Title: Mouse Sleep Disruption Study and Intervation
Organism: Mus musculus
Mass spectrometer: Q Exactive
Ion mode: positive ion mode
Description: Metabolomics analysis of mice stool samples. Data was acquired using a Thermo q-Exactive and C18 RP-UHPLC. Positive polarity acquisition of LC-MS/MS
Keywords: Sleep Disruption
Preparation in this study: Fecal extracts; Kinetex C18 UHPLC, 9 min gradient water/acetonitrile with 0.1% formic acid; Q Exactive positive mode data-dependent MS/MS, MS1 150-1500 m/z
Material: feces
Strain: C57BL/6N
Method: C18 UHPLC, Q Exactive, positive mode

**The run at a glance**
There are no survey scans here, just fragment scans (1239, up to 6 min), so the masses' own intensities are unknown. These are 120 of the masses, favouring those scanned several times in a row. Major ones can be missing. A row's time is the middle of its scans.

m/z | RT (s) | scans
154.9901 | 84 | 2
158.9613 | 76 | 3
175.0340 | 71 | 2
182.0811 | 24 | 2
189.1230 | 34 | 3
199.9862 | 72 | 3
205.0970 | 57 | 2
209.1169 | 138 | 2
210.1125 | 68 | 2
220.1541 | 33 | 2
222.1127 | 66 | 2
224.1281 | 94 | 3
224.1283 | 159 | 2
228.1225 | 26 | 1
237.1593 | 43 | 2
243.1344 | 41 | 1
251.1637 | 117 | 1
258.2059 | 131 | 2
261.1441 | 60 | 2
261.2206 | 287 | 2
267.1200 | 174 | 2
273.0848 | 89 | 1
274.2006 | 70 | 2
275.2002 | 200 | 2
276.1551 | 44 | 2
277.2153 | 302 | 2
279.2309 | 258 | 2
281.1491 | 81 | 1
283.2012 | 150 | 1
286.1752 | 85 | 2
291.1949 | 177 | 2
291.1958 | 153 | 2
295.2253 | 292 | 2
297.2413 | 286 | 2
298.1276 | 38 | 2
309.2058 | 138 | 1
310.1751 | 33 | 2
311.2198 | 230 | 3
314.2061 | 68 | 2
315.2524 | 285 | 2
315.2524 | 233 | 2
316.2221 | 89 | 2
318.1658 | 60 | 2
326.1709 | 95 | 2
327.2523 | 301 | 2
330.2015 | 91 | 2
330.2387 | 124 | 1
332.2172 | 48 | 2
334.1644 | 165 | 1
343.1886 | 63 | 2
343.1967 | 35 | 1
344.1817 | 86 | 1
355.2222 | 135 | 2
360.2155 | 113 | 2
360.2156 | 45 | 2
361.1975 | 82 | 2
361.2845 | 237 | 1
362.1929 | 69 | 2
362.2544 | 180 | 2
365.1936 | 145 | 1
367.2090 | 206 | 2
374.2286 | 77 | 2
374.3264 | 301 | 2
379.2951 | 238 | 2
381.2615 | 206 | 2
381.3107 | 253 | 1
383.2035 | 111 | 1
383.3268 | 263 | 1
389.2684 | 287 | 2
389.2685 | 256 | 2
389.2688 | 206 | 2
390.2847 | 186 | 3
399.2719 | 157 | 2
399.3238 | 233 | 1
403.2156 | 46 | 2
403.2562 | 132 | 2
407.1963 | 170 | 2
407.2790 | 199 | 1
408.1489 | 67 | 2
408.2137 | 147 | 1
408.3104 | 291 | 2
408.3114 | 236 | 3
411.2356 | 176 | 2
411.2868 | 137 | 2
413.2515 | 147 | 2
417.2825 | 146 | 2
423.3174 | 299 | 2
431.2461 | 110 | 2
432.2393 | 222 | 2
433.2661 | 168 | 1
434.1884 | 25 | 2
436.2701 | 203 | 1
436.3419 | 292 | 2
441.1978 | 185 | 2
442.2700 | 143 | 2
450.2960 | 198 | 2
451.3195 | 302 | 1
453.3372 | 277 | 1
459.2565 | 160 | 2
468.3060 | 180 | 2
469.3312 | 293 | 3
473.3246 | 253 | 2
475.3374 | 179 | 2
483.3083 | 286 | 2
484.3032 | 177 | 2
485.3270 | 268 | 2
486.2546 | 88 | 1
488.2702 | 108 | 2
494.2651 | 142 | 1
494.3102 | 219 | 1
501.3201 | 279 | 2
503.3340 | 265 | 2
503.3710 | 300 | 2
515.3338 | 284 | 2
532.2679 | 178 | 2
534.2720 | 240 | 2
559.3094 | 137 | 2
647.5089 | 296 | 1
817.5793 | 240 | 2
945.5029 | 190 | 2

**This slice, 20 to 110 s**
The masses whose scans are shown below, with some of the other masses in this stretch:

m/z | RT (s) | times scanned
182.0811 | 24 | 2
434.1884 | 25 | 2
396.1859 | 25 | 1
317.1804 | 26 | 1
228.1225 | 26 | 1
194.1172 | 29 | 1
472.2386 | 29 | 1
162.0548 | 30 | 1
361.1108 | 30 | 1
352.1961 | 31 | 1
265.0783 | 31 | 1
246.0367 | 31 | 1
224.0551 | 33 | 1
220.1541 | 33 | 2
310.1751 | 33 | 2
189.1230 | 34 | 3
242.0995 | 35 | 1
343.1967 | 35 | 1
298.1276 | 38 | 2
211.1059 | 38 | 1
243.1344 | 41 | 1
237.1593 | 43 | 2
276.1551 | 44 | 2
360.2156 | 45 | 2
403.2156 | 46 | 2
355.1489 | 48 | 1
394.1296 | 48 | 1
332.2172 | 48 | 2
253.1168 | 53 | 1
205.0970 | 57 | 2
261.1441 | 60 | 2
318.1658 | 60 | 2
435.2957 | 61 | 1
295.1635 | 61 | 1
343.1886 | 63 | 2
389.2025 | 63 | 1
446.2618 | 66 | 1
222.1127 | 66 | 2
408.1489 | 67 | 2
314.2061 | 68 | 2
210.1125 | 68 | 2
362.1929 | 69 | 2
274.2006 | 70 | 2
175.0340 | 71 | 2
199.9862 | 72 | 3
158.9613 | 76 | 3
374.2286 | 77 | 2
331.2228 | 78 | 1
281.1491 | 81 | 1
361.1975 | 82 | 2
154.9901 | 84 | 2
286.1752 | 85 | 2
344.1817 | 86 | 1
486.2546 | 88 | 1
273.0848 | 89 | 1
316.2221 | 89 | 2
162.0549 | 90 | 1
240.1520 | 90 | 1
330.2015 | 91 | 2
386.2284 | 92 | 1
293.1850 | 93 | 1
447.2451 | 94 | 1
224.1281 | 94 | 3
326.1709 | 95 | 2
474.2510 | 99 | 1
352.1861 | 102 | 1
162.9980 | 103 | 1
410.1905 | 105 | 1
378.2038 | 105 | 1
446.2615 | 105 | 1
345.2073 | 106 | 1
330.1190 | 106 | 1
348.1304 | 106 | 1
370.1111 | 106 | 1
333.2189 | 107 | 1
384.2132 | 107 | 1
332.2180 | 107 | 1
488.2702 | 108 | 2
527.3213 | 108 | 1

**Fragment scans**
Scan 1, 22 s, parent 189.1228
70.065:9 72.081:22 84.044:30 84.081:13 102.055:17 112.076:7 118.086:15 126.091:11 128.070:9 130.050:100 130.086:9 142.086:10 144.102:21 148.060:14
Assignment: Likely formula C8H16N2O3 ([M+H]+, ion C8H17N2O3+). Estimated probability 0.75.
Peak formulas, by exact mass:
m/z 70.065 C4H8N+
m/z 72.081 C4H10N+
m/z 84.044 C4H6NO+
m/z 84.081 C5H10N+
m/z 102.055 C4H8NO2+ (C4H9NO lost)
m/z 112.076 C6H10NO+ (C2H7NO2 lost)
m/z 118.086 C5H12NO2+ (C3H5NO lost)
m/z 126.091 C7H12NO+ (CH5NO2 lost)
m/z 128.070 C6H10NO2+ (C2H7NO lost)
m/z 130.050 C5H8NO3+ (C3H9N lost)
m/z 130.086 C6H12NO2+ (C2H5NO lost)
m/z 142.086 C7H12NO2+ (CH5NO lost)
m/z 144.102 C7H14NO2+ (CH3NO lost)

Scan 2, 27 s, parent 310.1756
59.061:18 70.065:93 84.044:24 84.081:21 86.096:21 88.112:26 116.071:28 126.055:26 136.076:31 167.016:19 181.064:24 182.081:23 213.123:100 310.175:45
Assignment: [M+H]+ of C15H23N3O4; a weak lead is Pro-Pro-Pro, O=C(O)C1CCCN1C(=O)C1CCCN1C(=O)C1CCCN1 or something close to it. Estimated probability 0.69.
Peak formulas, by exact mass:
m/z 59.061 C2H7N2+
m/z 70.065 C4H8N+
m/z 84.044 C4H6NO+
m/z 84.081 C5H10N+
m/z 86.096 C5H12N+
m/z 88.112 C5H14N+
m/z 116.071 C5H10NO2+
m/z 126.055 C6H8NO2+
m/z 136.076 C8H10NO+
m/z 181.064 C13H9O+
m/z 182.081 C9H12NO3+
m/z 213.123 C10H17N2O3+ (C5H7NO lost)
m/z 310.175 C15H24N3O4+ precursor

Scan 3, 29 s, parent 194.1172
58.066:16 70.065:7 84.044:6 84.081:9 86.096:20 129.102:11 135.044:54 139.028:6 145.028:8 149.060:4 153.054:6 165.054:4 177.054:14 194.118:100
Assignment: Likely formula C11H15NO2 ([M+H]+, ion C11H16NO2+). Estimated probability 0.81.
Peak formulas, by exact mass:
m/z 58.066 C3H8N+
m/z 70.065 C4H8N+
m/z 84.044 C4H6NO+
m/z 84.081 C5H10N+
m/z 86.096 C5H12N+
m/z 135.044 C8H7O2+ (C3H9N lost)
m/z 149.060 C9H9O2+ (C2H7N lost)
m/z 194.118 C11H16NO2+ precursor

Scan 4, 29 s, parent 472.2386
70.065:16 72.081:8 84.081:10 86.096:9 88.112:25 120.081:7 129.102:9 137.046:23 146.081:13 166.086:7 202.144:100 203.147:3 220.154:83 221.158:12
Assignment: Tentative composition C20H34N5O8+. The call may need more than this one scan. Estimated probability 0.52.
Peak formulas, by exact mass:
m/z 70.065 C4H8N+
m/z 72.081 C4H10N+
m/z 84.081 C5H10N+
m/z 86.096 C5H12N+
m/z 88.112 C5H14N+
m/z 120.081 C8H10N+
m/z 129.102 C6H13N2O+
m/z 137.046 C5H5N4O+
m/z 146.081 C6H12NO3+
m/z 166.086 C9H12NO2+
m/z 202.144 C10H20NO3+

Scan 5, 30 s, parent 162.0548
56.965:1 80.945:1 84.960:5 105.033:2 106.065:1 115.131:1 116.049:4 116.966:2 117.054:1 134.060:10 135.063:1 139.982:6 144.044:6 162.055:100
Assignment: Likely formula C9H7NO2 ([M+H]+, ion C9H8NO2+). Estimated probability 0.80.
Peak formulas, by exact mass:
m/z 105.033 C7H5O+ (C2H3NO lost)
m/z 106.065 C7H8N+ (C2O2 lost)
m/z 116.049 C8H6N+ (CH2O2 lost)
m/z 134.060 C8H8NO+ (CO lost)
m/z 144.044 C9H6NO+ (H2O lost)
m/z 162.055 C9H8NO2+ precursor
Possible structures for C9H7NO2 [M+H]+ (probability):
2,4-Quinolinediol, Oc1cc(O)c2ccccc2n1 0.13
2,3-dihydroisoquinoline-1,4-dione, O=C1CNC(=O)c2ccccc21 0.04
quinoline-2,6-diol, Oc1ccc2nc(O)ccc2c1 0.03
1,2-dihydroisoquinoline-3,4-dione, O=C1NCc2ccccc2C1=O 0.03
something else 0.77

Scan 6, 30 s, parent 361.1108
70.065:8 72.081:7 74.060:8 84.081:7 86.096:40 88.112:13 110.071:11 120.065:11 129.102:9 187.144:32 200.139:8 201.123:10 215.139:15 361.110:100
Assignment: By mass alone: 120.065 C4H10NO3+, 88.112 C5H14N+, 86.096 C5H12N+, 84.081 C5H10N+, 74.060 C3H8NO+, 72.081 C4H10N+, 70.065 C4H8N+. Formula: undetermined. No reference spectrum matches.

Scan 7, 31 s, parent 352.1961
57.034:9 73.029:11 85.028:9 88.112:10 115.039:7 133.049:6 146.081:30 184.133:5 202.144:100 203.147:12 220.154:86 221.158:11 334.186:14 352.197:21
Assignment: The ion is C15H30NO8+. Estimated probability 0.96.
Peak formulas, by exact mass:
m/z 57.034 C3H5O+
m/z 73.029 C3H5O2+
m/z 85.028 C4H5O2+
m/z 88.112 C5H14N+
m/z 115.039 C5H7O3+
m/z 133.049 C5H9O4+
m/z 146.081 C6H12NO3+
m/z 184.133 C10H18NO2+
m/z 202.144 C10H20NO3+
m/z 220.154 C10H22NO4+
m/z 334.186 C15H28NO7+ (H2O lost)
m/z 352.197 C15H30NO8+ precursor

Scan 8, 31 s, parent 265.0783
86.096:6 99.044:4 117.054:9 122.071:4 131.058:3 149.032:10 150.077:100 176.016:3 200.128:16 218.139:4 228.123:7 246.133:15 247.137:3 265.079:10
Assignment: The ion is C10H14N2NaO5+.

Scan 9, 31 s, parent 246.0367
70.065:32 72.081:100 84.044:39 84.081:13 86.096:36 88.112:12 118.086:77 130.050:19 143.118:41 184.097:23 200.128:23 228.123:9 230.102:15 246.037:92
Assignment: The ion is C10H9NNaO5+. This ion alone may not settle the call. Some main peaks are unassigned, so the spectrum may be mixed.

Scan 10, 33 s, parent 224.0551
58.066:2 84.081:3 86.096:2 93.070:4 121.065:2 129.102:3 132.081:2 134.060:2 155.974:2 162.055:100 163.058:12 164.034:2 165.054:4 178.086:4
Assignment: Likely formula C10H9NO5 ([M+H]+, ion C10H10NO5+). Estimated probability 0.94.
Peak formulas, by exact mass:
m/z 162.055 C9H8NO2+ (CH2O3 lost)
m/z 165.054 C9H9O3+ (CHNO2 lost)
Possible structures for C10H9NO5 [M+H]+ (probability):
2,3-dihydro-3,5-dihydroxy-2-oxo-3-indoleacetic acid, O=C(O)CC1(O)C(=O)Nc2ccc(O)cc21 0.40
CC1(OC(=O)O)CC2=CC(=O)C(=O)C=C2N1 0.05
4,6-dihydroxy-2-oxo-1,3-dihydroquinoline-4-carboxylic acid, O=C1CC(O)(C(=O)O)c2cc(O)ccc2N1 0.04
something else 0.51

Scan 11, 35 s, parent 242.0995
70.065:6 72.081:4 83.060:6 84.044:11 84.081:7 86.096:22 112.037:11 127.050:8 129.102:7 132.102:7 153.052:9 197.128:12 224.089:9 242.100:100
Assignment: Likely formula C9H17NO5 ([M+Na]+, ion C9H17NNaO5+). Estimated probability 0.93.
Peak formulas, by exact mass:
m/z 70.065 C4H8N+
m/z 72.081 C4H10N+
m/z 84.044 C4H6NO+
m/z 84.081 C5H10N+
m/z 86.096 C5H12N+
m/z 112.037 C3H7NNaO2+
m/z 132.102 C6H14NO2+
m/z 153.052 C6H10NaO3+ (C3H7NO2 lost)
m/z 224.089 C9H15NNaO4+ (H2O lost)
m/z 242.100 C9H17NNaO5+ precursor
Possible structures for C9H17NO5 [M+Na]+ (probability):
pantothenic acid, CC(C)(CO)C(O)C(=O)NCCC(=O)O 0.17
something else 0.83

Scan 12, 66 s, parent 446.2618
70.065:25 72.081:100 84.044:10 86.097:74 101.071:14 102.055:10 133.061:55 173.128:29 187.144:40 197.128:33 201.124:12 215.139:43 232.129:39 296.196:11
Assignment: Likely formula C19H35N5O7 ([M+H]+, ion C19H36N5O7+). Estimated probability 0.97.
Peak formulas, by exact mass:
m/z 70.065 C4H8N+
m/z 72.081 C4H10N+
m/z 84.044 C4H6NO+
m/z 86.097 C5H12N+
m/z 101.071 C4H9N2O+
m/z 102.055 C4H8NO2+
m/z 133.061 C4H9N2O3+
m/z 173.128 C8H17N2O2+
m/z 187.144 C9H19N2O2+
m/z 197.128 C10H17N2O2+
m/z 201.124 C9H17N2O3+
m/z 215.139 C10H19N2O3+
m/z 232.129 C9H18N3O4+
m/z 296.196 C15H26N3O3+
Possible structures for C19H35N5O7 [M+H]+ (probability):
CC(C)CC(N)C(=O)NC(C(=O)NC(C(=O)NC(CC(N)=O)C(=O)O)C(C)C)C(C)O (in silico) 0.08
CCC(C)C(N)C(=O)NC(C(=O)NC(C(=O)NC(CC(N)=O)C(=O)O)C(C)C)C(C)O (in silico) 0.03
something else 0.89

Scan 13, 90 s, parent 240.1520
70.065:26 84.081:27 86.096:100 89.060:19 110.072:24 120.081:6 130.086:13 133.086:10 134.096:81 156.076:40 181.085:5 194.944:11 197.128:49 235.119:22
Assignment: By mass alone: 134.096 C9H12N+, 120.081 C8H10N+, 86.096 C5H12N+, 84.081 C5H10N+, 70.065 C4H8N+. Formula: undetermined. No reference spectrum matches.

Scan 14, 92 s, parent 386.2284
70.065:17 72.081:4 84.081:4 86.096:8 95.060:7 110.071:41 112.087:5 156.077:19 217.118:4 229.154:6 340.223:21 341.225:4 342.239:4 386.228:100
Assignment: Tentative composition C18H32N3O6+. Estimated probability 0.74.
Peak formulas, by exact mass:
m/z 70.065 C4H8N+
m/z 72.081 C4H10N+
m/z 84.081 C5H10N+
m/z 86.096 C5H12N+
m/z 95.060 C5H7N2+
m/z 110.071 C5H8N3+
m/z 112.087 C5H10N3+
m/z 156.077 C6H10N3O2+
m/z 217.118 C9H17N2O4+
m/z 229.154 C11H21N2O3+
m/z 340.223 C17H30N3O4+ (CH2O2 lost)
m/z 342.239 C17H32N3O4+ (CO2 lost)
m/z 386.228 C18H32N3O6+ precursor

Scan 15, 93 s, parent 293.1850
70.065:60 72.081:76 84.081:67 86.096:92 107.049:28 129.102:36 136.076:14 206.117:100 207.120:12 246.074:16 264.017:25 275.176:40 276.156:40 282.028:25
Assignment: The ion is C16H25N2O3+. Estimated probability 0.99.
Peak formulas, by exact mass:
m/z 70.065 C4H8N+
m/z 72.081 C4H10N+
m/z 84.081 C5H10N+
m/z 86.096 C5H12N+
m/z 107.049 C7H7O+
m/z 129.102 C6H13N2O+
m/z 136.076 C8H10NO+
m/z 206.117 C12H16NO2+ (C4H9NO lost)
m/z 275.176 C16H23N2O2+ (H2O lost)

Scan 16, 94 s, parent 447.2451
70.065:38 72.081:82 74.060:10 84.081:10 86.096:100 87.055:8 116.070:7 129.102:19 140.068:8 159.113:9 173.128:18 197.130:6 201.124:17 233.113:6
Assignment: Likely formula C19H34N4O8 ([M+H]+, ion C19H35N4O8+). A better scan would help confirm this. Estimated probability 0.92.
Peak formulas, by exact mass:
m/z 70.065 C4H8N+
m/z 72.081 C4H10N+
m/z 74.060 C3H8NO+
m/z 84.081 C5H10N+
m/z 86.096 C5H12N+
m/z 87.055 C3H7N2O+
m/z 116.070 C5H10NO2+
m/z 129.102 C6H13N2O+
m/z 159.113 C7H15N2O2+
m/z 173.128 C8H17N2O2+
m/z 201.124 C9H17N2O3+
m/z 233.113 C9H17N2O5+
Possible structures for C19H34N4O8 [M+H]+ (probability):
CCC(C)C(N)C(=O)NC(C(=O)NC(C(=O)NC(CC(=O)O)C(=O)O)C(C)C)C(C)O (in silico) 0.12
something else 0.88

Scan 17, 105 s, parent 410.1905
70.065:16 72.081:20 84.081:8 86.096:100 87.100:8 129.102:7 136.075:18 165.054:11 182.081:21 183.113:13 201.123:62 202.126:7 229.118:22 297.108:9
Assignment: [M+H]+ of C19H27N3O7; a weak lead is Ile-Asp-Tyr, CCC(C)C(N)C(=O)NC(CC(=O)O)C(=O)NC(Cc1ccc(O)cc1)C(=O)O or something close to it. Estimated probability 0.52.
Peak formulas, by exact mass:
m/z 70.065 C4H8N+
m/z 72.081 C4H10N+
m/z 84.081 C5H10N+
m/z 86.096 C5H12N+
m/z 129.102 C6H13N2O+
m/z 136.075 C8H10NO+
m/z 165.054 C9H9O3+
m/z 182.081 C9H12NO3+
m/z 183.113 C9H15N2O2+
m/z 201.123 C9H17N2O3+
m/z 229.118 C10H17N2O4+
m/z 297.108 C13H17N2O6+
Possible structures for C19H27N3O7 [M+H]+ (probability):
Ile-Asp-Tyr, CCC(C)C(N)C(=O)NC(CC(=O)O)C(=O)NC(Cc1ccc(O)cc1)C(=O)O 0.37
Leu-Asp-Tyr, CC(C)CC(N)C(=O)NC(CC(=O)O)C(=O)NC(Cc1ccc(O)cc1)C(=O)O 0.08
something else 0.55

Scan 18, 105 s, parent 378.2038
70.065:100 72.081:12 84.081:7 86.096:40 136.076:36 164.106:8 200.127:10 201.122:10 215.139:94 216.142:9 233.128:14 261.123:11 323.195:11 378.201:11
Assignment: [M+H]+ of C19H27N3O5; a weak lead is Tyr-Pro-Val, CC(C)C(NC(=O)C1CCCN1C(=O)C(N)Cc1ccc(O)cc1)C(=O)O or something close to it. Estimated probability 0.64.
Peak formulas, by exact mass:
m/z 70.065 C4H8N+
m/z 72.081 C4H10N+
m/z 84.081 C5H10N+
m/z 86.096 C5H12N+
m/z 136.076 C8H10NO+
m/z 164.106 C10H14NO+
m/z 200.127 C10H18NO3+
m/z 201.122 C9H17N2O3+
m/z 215.139 C10H19N2O3+
m/z 233.128 C13H17N2O2+
m/z 261.123 C14H17N2O3+
m/z 323.195 C17H27N2O4+ (C2HNO lost)
m/z 378.201 C19H28N3O5+ precursor

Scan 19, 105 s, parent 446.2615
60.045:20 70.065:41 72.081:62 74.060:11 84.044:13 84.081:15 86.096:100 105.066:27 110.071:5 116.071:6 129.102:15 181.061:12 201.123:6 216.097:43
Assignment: Tentative composition C19H36N5O7+. A better scan would help confirm this. Estimated probability 0.80.
Peak formulas, by exact mass:
m/z 60.045 C2H6NO+
m/z 70.065 C4H8N+
m/z 72.081 C4H10N+
m/z 74.060 C3H8NO+
m/z 84.044 C4H6NO+
m/z 84.081 C5H10N+
m/z 86.096 C5H12N+
m/z 105.066 C3H9N2O2+
m/z 110.071 C5H8N3+
m/z 116.071 C5H10NO2+
m/z 129.102 C6H13N2O+
m/z 181.061 C8H9N2O3+
m/z 201.123 C9H17N2O3+
m/z 216.097 C8H14N3O4+

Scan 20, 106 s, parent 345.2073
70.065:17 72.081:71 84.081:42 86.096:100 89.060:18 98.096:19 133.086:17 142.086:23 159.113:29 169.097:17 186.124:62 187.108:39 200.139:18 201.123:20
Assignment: By mass alone: 98.096 C6H12N+, 89.060 C4H9O2+, 86.096 C5H12N+, 84.081 C5H10N+, 72.081 C4H10N+, 70.065 C4H8N+. Formula: undetermined. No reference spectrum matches.

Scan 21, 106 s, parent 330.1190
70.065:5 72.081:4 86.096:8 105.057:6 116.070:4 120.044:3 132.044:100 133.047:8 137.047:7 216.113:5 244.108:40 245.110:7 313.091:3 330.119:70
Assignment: By mass alone: 86.096 C5H12N+. Formula: undetermined. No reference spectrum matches.

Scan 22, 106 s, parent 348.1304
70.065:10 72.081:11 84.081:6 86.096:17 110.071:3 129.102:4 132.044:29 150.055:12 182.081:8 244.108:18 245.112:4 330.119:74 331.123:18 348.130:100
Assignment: Losses from the precursor: H2O to 330.119. By mass alone: 86.096 C5H12N+, 84.081 C5H10N+, 72.081 C4H10N+, 70.065 C4H8N+. Ranked ion formulas (unconfirmed): C14H23ClN3O5+ 0.09. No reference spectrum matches.

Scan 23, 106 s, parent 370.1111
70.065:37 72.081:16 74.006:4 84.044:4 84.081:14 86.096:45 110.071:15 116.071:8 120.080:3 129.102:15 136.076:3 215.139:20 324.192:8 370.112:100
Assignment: By mass alone: 136.076 C8H10NO+, 120.080 C8H10N+, 116.071 C5H10NO2+, 86.096 C5H12N+, 84.081 C5H10N+, 84.044 C4H6NO+, 72.081 C4H10N+, 70.065 C4H8N+. Formula: undetermined. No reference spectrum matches.

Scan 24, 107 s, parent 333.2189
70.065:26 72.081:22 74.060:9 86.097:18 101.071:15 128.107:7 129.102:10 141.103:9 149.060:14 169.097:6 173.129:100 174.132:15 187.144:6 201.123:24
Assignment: By mass alone: 141.103 C7H13N2O+, 101.071 C4H9N2O+, 86.097 C5H12N+, 74.060 C3H8NO+, 72.081 C4H10N+, 70.065 C4H8N+. Ranked ion formulas (unconfirmed): C16H33N2O3S+ 0.08. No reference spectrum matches.

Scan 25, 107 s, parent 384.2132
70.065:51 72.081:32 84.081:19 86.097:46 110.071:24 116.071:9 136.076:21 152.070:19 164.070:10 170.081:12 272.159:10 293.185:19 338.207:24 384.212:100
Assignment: Tentative composition C18H30N3O6+. This ion alone may not settle the call. Estimated probability 0.88.
Peak formulas, by exact mass:
m/z 70.065 C4H8N+
m/z 72.081 C4H10N+
m/z 84.081 C5H10N+
m/z 86.097 C5H12N+
m/z 110.071 C5H8N3+
m/z 116.071 C5H10NO2+
m/z 136.076 C8H10NO+
m/z 152.070 C8H10NO2+
m/z 164.070 C9H10NO2+
m/z 170.081 C8H12NO3+
m/z 272.159 C12H22N3O4+
m/z 293.185 C16H25N2O3+ (C2H5NO3 lost)
m/z 338.207 C17H28N3O4+ (CH2O2 lost)
m/z 384.212 C18H30N3O6+ precursor

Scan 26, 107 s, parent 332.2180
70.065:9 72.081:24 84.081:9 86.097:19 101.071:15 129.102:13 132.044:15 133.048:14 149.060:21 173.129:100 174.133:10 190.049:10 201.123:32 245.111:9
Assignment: Likely formula C15H29N3O5 ([M+H]+, ion C15H30N3O5+). Estimated probability 0.96.
Peak formulas, by exact mass:
m/z 70.065 C4H8N+
m/z 72.081 C4H10N+
m/z 84.081 C5H10N+
m/z 86.097 C5H12N+
m/z 101.071 C4H9N2O+
m/z 129.102 C6H13N2O+
m/z 132.044 C8H6NO+
m/z 149.060 C9H9O2+
m/z 173.129 C8H17N2O2+
m/z 201.123 C9H17N2O3+
Possible structures for C15H29N3O5 [M+H]+ (probability):
Thr-Val-Ile, CCC(C)C(NC(=O)C(NC(=O)C(N)C(C)O)C(C)C)C(=O)O 0.22
Thr-Val-Leu, CC(C)CC(NC(=O)C(NC(=O)C(N)C(C)O)C(C)C)C(=O)O 0.12
something else 0.66

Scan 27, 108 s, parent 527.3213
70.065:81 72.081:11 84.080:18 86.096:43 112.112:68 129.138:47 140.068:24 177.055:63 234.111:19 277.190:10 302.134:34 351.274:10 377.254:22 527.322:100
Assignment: Likely formula C29H42N4O5 ([M+H]+, ion C29H43N4O5+). Estimated probability 0.92.
Peak formulas, by exact mass:
m/z 70.065 C4H8N+
m/z 72.081 C4H10N+
m/z 84.080 C5H10N+
m/z 86.096 C5H12N+
m/z 112.112 C7H14N+
m/z 129.138 C7H17N2+
m/z 177.055 C10H9O3+
m/z 234.111 C13H16NO3+
m/z 277.190 C16H25N2O2+
m/z 351.274 C19H35N4O2+
m/z 377.254 C20H33N4O3+
m/z 527.322 C29H43N4O5+ precursor

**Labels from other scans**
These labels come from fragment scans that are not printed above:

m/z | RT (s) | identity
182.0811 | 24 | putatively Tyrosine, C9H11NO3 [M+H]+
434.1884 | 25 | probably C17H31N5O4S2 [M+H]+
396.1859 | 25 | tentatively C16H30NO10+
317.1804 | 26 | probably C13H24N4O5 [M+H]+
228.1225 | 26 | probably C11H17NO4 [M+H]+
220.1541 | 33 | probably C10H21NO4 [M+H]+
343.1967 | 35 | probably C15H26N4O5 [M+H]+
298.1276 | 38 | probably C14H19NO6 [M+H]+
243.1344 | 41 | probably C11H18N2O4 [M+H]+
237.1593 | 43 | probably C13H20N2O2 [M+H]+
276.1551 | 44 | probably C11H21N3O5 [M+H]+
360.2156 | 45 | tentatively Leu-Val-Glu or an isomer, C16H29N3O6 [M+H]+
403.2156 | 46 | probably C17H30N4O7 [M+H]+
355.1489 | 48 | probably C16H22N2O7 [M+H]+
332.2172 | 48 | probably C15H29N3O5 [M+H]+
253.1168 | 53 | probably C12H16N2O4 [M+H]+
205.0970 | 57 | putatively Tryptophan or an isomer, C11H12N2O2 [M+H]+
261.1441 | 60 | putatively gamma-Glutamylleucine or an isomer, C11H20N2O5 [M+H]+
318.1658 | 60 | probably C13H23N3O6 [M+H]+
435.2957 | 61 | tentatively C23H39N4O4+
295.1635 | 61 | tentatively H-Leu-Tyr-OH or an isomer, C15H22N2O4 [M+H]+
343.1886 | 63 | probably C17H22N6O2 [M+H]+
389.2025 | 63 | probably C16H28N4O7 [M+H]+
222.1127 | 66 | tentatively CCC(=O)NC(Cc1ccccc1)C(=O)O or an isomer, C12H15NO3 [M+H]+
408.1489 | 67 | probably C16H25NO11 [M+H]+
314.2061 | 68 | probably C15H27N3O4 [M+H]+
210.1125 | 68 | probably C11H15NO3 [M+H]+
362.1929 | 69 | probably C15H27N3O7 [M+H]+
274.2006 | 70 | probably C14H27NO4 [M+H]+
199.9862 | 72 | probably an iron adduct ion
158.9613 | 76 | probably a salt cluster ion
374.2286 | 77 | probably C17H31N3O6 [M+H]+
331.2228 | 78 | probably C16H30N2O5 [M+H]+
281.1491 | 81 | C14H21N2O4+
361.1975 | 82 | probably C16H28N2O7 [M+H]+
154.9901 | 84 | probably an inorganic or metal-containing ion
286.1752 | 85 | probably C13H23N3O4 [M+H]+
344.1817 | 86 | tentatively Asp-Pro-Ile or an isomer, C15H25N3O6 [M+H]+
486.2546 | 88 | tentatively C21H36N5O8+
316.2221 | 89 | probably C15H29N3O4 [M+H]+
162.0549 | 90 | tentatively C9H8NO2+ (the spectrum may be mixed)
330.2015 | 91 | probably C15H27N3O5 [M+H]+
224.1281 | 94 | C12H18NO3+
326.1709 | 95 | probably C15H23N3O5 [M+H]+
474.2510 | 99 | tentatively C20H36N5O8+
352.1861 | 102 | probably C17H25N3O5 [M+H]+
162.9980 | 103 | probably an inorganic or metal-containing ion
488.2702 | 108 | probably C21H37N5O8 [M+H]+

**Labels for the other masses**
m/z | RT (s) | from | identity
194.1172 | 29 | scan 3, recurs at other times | probably C11H15NO2 [M+H]+ (perhaps background, or a peak's tail)
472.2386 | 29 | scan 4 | tentatively C20H34N5O8+
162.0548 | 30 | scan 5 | probably C9H7NO2 [M+H]+
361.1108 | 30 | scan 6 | not assigned
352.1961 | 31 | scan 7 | C15H30NO8+
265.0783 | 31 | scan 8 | probably C10H14N2NaO5+
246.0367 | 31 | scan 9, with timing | probably [M+Na]+ of the molecule that gives 224.0551 (C10H9NO5)
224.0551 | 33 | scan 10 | probably C10H9NO5 [M+H]+
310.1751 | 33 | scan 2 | tentatively Pro-Pro-Pro or an isomer, C15H23N3O4 [M+H]+
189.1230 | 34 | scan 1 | probably C8H16N2O3 [M+H]+
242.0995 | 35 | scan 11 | probably C9H17NO5 [M+Na]+
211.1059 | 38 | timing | probably [M+Na]+ of the molecule that gives 189.1230 (C8H16N2O3)
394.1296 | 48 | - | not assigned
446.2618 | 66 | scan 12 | probably C19H35N5O7 [M+H]+
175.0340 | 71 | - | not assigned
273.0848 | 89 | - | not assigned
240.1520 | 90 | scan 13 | not assigned
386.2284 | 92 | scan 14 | tentatively C18H32N3O6+
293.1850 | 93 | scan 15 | C16H25N2O3+
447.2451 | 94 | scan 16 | probably C19H34N4O8 [M+H]+
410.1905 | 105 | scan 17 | tentatively Ile-Asp-Tyr or an isomer, C19H27N3O7 [M+H]+
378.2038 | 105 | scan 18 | tentatively Tyr-Pro-Val or an isomer, C19H27N3O5 [M+H]+
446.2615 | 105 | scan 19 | tentatively C19H36N5O7+
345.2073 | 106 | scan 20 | not assigned
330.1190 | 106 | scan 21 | not assigned
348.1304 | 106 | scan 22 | not assigned
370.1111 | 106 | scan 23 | not assigned
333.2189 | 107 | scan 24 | not assigned
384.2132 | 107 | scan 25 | tentatively C18H30N3O6+
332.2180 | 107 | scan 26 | probably C15H29N3O5 [M+H]+
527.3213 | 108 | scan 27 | probably C29H42N4O5 [M+H]+

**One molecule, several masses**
- At 33 s, 2 masses probably come from one molecule, C10H9NO5: 224.0551 [M+H]+ and 246.0367 [M+Na]+.
- At 34 s, 2 masses probably come from one molecule, C8H16N2O3: 189.1230 [M+H]+ and 211.1059 [M+Na]+.